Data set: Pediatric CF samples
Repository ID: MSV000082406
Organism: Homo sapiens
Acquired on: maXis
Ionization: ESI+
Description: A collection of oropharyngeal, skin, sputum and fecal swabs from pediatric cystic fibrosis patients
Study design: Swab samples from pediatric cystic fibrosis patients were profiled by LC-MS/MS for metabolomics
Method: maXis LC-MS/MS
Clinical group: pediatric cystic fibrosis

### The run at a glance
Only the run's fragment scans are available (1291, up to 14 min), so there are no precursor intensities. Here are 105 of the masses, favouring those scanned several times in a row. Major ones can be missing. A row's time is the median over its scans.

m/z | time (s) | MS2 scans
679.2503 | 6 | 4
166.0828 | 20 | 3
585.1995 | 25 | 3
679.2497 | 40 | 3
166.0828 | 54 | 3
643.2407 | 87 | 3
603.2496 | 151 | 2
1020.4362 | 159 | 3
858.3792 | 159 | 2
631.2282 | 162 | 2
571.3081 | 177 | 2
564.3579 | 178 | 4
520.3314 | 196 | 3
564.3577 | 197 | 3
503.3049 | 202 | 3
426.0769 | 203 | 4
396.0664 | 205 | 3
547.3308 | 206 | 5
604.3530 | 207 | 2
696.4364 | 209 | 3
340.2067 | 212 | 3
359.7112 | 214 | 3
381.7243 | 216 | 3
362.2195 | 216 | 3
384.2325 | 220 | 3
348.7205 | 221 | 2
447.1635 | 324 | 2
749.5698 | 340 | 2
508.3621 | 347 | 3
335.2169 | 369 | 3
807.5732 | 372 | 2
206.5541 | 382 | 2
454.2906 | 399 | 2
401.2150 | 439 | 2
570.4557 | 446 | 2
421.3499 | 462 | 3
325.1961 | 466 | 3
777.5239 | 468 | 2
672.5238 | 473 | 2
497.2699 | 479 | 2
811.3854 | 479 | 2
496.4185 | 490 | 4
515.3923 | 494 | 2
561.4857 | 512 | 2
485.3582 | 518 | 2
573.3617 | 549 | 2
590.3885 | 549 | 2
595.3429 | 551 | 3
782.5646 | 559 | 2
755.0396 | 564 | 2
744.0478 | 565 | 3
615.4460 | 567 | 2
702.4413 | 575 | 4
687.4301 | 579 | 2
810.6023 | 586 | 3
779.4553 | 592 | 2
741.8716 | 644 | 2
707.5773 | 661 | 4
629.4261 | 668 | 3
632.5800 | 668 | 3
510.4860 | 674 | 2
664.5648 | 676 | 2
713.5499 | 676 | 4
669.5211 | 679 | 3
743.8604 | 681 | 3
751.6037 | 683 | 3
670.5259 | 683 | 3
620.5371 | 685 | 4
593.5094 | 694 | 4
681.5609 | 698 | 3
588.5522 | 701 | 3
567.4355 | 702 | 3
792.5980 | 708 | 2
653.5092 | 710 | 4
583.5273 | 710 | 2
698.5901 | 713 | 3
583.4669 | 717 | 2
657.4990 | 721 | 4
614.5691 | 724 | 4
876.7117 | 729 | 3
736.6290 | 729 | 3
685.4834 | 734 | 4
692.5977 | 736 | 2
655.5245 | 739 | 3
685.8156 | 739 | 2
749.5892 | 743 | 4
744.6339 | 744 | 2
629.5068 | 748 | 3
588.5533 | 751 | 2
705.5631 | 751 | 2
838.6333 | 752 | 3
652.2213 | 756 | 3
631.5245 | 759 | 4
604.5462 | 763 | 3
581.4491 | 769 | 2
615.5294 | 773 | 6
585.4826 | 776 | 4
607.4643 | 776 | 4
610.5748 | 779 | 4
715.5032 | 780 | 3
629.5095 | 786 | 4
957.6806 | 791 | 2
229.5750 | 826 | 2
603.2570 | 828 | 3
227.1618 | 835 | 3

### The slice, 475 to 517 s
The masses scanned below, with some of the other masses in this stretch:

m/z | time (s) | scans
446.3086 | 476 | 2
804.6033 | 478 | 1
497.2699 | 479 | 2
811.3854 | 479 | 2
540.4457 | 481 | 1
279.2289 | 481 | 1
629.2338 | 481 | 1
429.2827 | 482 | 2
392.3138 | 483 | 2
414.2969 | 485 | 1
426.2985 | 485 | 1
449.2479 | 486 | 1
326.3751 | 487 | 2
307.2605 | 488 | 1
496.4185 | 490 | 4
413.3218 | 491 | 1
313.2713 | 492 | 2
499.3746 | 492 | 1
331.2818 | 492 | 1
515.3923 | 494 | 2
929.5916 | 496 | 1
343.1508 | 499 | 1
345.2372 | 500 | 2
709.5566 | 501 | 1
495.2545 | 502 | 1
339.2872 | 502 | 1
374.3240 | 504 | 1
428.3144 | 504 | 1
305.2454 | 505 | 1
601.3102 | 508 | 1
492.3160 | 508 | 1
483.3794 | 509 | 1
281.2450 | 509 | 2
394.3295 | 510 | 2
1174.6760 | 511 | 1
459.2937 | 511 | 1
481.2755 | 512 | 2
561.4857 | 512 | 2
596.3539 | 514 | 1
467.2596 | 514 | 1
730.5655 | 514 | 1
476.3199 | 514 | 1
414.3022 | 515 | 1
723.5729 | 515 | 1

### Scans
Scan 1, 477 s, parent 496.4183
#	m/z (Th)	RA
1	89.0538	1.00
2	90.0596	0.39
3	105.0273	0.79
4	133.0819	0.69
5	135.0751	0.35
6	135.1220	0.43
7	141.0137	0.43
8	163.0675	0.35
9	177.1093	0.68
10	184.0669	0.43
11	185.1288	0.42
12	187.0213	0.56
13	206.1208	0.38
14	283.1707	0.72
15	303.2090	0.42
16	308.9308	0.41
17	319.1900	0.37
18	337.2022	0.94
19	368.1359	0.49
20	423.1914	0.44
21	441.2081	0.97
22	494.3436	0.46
Best ion formula, uncertain: C26H58NO7+. A better scan would help confirm this. Some main peaks are unassigned, so the spectrum may be mixed.

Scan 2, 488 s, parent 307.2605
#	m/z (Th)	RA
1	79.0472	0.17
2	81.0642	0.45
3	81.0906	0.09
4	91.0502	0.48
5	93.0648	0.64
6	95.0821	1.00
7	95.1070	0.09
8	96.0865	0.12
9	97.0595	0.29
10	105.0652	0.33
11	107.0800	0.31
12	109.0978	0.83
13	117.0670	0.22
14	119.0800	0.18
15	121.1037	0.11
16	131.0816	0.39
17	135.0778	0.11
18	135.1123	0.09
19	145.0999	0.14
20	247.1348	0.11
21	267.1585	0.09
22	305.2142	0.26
Small ions: 135.1123 C5H15N2O2+, 105.0652 C3H9N2O2+.

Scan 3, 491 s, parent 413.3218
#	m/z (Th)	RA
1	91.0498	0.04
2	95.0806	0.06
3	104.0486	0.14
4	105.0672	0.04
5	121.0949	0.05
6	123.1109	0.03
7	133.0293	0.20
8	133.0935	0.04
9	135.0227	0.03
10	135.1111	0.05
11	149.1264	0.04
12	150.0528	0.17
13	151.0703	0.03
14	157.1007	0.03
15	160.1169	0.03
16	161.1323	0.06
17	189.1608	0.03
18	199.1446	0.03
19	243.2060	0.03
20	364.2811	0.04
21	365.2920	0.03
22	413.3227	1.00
Small ions: 161.1323 C12H17+, 157.1007 C12H13+, 104.0486 C7H6N+.

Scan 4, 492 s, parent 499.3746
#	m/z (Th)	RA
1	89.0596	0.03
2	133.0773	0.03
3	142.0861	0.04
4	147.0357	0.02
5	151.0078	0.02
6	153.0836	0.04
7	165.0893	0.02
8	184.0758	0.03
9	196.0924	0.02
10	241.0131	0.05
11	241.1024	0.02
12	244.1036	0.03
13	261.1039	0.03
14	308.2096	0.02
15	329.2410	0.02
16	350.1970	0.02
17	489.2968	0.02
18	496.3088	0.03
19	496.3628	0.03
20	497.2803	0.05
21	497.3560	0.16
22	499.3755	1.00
Best ion formula, uncertain: C30H52NaO4+. A better scan would help confirm this.

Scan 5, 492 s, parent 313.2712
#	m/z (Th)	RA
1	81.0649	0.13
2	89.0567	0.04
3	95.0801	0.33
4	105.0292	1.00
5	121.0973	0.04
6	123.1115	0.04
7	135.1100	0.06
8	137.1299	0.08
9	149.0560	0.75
Best ion formula, uncertain: C19H37O3+. Another ion of the same compound would help confirm this. Some main peaks are unassigned, so the spectrum may be mixed.

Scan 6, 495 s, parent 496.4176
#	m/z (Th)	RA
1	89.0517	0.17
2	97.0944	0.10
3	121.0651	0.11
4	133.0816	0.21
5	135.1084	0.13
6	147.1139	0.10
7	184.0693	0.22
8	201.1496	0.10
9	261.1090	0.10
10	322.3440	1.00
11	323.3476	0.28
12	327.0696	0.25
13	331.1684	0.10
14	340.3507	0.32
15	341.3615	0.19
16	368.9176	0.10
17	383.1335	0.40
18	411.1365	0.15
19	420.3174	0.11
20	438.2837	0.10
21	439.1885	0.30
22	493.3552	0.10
Best ion formula, uncertain: C26H58NO7+. A better scan would help confirm this. Some main peaks are unassigned, so the spectrum may be mixed.

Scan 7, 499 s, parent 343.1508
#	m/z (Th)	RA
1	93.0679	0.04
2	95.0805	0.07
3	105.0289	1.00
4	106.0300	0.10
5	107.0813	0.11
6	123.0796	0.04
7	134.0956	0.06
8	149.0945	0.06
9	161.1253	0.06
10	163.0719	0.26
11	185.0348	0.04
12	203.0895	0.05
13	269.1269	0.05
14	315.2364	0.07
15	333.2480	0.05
Ion formula C20H23O5+; adduct and structure open. Some main peaks are unassigned, so the spectrum may be mixed.

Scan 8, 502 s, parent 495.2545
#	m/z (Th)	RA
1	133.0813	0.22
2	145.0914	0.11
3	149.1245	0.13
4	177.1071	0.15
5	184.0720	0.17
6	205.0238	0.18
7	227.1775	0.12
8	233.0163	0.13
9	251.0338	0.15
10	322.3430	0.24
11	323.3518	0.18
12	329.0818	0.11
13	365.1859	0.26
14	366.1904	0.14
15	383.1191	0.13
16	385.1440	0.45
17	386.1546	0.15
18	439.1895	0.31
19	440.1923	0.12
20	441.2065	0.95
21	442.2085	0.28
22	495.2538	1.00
Best ion formula, uncertain: C24H40NaO9+. Another ion of the same compound would help confirm this.

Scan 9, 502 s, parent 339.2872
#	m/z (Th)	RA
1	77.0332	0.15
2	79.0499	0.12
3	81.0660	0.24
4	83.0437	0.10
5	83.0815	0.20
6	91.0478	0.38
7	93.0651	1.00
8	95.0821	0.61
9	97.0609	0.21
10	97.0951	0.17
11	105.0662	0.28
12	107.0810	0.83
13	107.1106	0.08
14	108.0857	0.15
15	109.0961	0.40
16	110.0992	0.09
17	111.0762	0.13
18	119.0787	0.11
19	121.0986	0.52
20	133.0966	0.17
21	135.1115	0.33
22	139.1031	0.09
Small ions: 133.0966 C5H13N2O2+, 107.0810 C3H11N2O2+.

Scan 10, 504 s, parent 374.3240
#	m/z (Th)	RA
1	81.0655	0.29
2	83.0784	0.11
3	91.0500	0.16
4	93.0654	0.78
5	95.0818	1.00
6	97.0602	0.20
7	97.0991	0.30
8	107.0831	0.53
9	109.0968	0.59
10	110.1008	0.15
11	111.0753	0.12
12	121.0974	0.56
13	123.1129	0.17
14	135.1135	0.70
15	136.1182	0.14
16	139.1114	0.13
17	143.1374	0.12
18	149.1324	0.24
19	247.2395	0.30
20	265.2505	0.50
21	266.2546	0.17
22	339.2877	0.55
Best ion formula, uncertain: C21H44NO4+. A better scan would help confirm this. Some main peaks are unassigned, so the spectrum may be mixed.

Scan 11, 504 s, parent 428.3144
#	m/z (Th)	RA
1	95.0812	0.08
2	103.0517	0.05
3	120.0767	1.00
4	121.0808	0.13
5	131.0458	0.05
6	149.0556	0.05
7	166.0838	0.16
Ion formula C27H42NO3+; adduct and structure open. A better scan would help confirm this.

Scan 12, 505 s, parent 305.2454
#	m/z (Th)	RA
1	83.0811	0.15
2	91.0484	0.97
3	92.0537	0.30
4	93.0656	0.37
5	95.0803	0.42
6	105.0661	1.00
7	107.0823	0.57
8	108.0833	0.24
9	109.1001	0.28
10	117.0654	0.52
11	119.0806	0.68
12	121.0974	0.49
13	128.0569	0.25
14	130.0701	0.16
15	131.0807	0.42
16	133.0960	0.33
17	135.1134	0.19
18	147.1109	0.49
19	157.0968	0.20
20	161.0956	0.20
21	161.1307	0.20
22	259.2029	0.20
Best ion formula, uncertain: C20H33O2+. Some main peaks are unassigned, so the spectrum may be mixed.

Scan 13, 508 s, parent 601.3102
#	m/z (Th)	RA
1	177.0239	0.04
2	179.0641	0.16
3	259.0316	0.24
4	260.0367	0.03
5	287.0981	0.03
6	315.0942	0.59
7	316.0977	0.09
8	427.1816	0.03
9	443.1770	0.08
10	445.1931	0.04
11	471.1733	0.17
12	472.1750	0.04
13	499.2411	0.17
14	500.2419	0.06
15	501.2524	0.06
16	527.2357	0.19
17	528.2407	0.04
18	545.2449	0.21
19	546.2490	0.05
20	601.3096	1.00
Ion C28H51NaO10P+, likely [M+Na]+ of C28H51O10P; structure open.
Fragment ions: 315.0942: C12H21NaO6P+ | 443.1770: C19H33NaO8P+ | 445.1931: C19H35NaO8P+ | 471.1733: C20H33NaO9P+ | 499.2411: C23H41NaO8P+ | 527.2357: C24H41NaO9P+ loss of C4H10O | 545.2449: C24H43NaO10P+ loss of C4H8 | 601.3096: C28H51NaO10P+ precursor

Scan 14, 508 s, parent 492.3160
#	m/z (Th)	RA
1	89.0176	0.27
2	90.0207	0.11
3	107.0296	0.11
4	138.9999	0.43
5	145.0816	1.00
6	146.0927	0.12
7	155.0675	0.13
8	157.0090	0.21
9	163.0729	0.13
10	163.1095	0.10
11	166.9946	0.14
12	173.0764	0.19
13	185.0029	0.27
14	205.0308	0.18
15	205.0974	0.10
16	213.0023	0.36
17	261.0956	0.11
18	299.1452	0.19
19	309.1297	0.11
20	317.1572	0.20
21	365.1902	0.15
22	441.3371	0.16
Best ion formula, uncertain: C24H46NO9+. A better scan would help confirm this. Some main peaks are unassigned, so the spectrum may be mixed.

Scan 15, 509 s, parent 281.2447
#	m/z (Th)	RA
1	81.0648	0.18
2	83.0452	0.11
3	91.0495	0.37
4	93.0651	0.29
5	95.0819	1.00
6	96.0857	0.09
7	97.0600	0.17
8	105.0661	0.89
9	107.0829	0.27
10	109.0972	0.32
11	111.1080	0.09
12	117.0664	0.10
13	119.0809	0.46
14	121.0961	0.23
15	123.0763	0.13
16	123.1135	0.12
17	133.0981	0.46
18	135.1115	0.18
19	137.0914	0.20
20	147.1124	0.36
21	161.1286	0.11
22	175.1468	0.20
No annotation.

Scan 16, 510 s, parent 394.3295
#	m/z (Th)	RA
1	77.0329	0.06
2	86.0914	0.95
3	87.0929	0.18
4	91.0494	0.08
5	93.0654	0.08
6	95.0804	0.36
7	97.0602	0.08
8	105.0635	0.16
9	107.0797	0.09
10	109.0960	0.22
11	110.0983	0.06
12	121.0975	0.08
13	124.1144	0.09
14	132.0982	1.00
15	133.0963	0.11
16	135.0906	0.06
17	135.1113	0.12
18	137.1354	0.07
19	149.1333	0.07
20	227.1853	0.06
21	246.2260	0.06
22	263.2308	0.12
Ion formula C24H44NO3+; adduct and structure open. A better scan would help confirm this. Some main peaks are unassigned, so the spectrum may be mixed.

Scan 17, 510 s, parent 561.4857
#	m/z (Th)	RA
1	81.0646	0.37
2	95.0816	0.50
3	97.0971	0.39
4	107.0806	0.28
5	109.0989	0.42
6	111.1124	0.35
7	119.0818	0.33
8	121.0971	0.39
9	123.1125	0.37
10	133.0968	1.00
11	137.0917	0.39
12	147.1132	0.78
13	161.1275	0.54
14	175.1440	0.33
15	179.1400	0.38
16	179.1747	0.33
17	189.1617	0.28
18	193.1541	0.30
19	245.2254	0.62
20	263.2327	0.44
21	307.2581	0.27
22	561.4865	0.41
Best ion formula, uncertain: C36H65O4+. A better scan would help confirm this. Some main peaks are unassigned, so the spectrum may be mixed.

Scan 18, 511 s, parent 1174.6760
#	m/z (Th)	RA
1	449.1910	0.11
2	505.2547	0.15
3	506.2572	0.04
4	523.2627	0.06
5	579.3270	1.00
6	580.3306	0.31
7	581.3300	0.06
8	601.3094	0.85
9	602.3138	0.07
Elutes with scan 13, and together they fit one molecule, C28H51O10P, as [M+Na]+ there and [2M+NH4]+ here. That would make the ion C56H106NO20P2+.

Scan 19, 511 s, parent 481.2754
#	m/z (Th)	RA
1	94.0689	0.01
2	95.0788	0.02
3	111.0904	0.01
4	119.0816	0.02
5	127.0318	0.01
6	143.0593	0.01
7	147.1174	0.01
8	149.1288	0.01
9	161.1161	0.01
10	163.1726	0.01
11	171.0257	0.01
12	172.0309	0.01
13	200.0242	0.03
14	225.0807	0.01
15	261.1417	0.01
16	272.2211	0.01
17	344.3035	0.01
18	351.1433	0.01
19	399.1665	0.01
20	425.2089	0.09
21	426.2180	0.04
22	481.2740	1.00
Best ion formula, uncertain: C24H42NaO8+. Another ion of the same compound would help confirm this.

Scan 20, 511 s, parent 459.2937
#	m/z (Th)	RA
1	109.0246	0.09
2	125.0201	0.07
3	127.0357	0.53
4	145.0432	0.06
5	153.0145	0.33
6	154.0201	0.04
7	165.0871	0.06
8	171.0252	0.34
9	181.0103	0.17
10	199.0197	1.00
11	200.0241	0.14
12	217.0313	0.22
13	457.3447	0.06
Ion formula C24H43O8+; adduct and structure open. A better scan would help confirm this. Some main peaks are unassigned, so the spectrum may be mixed.

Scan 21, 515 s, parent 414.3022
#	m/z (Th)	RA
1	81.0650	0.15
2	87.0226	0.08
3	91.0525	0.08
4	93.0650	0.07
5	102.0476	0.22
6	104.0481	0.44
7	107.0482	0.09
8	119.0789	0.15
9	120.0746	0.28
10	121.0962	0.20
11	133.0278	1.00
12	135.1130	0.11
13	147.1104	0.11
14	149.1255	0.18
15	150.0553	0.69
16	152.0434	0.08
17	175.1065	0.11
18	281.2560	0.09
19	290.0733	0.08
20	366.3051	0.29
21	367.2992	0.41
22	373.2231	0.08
Likely the lipid FA 18:1 amide of methionine (C23H43NO3S, [M+H]+).

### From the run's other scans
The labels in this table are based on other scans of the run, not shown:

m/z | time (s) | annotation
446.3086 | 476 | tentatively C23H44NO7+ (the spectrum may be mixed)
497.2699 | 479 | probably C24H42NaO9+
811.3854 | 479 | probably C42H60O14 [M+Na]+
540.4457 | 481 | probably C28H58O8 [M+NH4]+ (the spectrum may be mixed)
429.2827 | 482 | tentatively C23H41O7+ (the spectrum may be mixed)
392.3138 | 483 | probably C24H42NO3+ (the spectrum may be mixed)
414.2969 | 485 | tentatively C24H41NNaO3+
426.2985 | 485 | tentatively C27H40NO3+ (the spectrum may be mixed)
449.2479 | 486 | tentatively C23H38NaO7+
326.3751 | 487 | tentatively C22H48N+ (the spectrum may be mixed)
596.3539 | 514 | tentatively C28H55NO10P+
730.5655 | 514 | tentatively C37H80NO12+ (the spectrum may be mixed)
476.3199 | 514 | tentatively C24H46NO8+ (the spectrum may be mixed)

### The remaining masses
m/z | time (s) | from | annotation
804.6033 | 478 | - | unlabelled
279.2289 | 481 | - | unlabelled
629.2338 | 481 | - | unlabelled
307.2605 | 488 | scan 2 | unlabelled
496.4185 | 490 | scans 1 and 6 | tentatively C26H58NO7+ (the spectrum may be mixed)
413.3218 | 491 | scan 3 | unlabelled
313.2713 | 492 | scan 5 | tentatively C19H37O3+ (the spectrum may be mixed)
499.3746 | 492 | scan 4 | tentatively C30H52NaO4+
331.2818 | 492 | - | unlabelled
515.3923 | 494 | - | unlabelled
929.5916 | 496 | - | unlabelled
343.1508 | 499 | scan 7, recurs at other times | probably C20H23O5+ (the spectrum may be mixed) (perhaps background, or a peak's tail)
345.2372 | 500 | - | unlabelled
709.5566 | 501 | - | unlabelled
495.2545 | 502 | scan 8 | tentatively C24H40NaO9+
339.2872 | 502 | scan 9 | unlabelled
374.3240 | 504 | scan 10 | tentatively C21H44NO4+ (the spectrum may be mixed)
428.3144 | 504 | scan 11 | probably C27H42NO3+
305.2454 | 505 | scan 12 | tentatively C20H33O2+ (the spectrum may be mixed)
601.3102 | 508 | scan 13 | probably C28H51O10P [M+Na]+
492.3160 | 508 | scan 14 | tentatively C24H46NO9+ (the spectrum may be mixed)
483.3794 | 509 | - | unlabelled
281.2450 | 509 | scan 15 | unlabelled
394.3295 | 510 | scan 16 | probably C24H44NO3+ (the spectrum may be mixed)
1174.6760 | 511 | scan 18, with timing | probably [2M+NH4]+ of the molecule that gives 601.3102 (C28H51O10P)
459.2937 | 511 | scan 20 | probably C24H43O8+ (the spectrum may be mixed)
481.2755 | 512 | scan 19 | tentatively C24H42NaO8+
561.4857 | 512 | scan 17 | tentatively C36H65O4+ (the spectrum may be mixed)
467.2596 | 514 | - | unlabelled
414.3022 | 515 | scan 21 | likely FA 18:1 amide of methionine, C23H43NO3S [M+H]+
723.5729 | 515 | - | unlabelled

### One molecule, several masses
- At 508 s, 2 masses probably come from one molecule, C28H51O10P: 601.3102 [M+Na]+ and 1174.6760 [2M+NH4]+.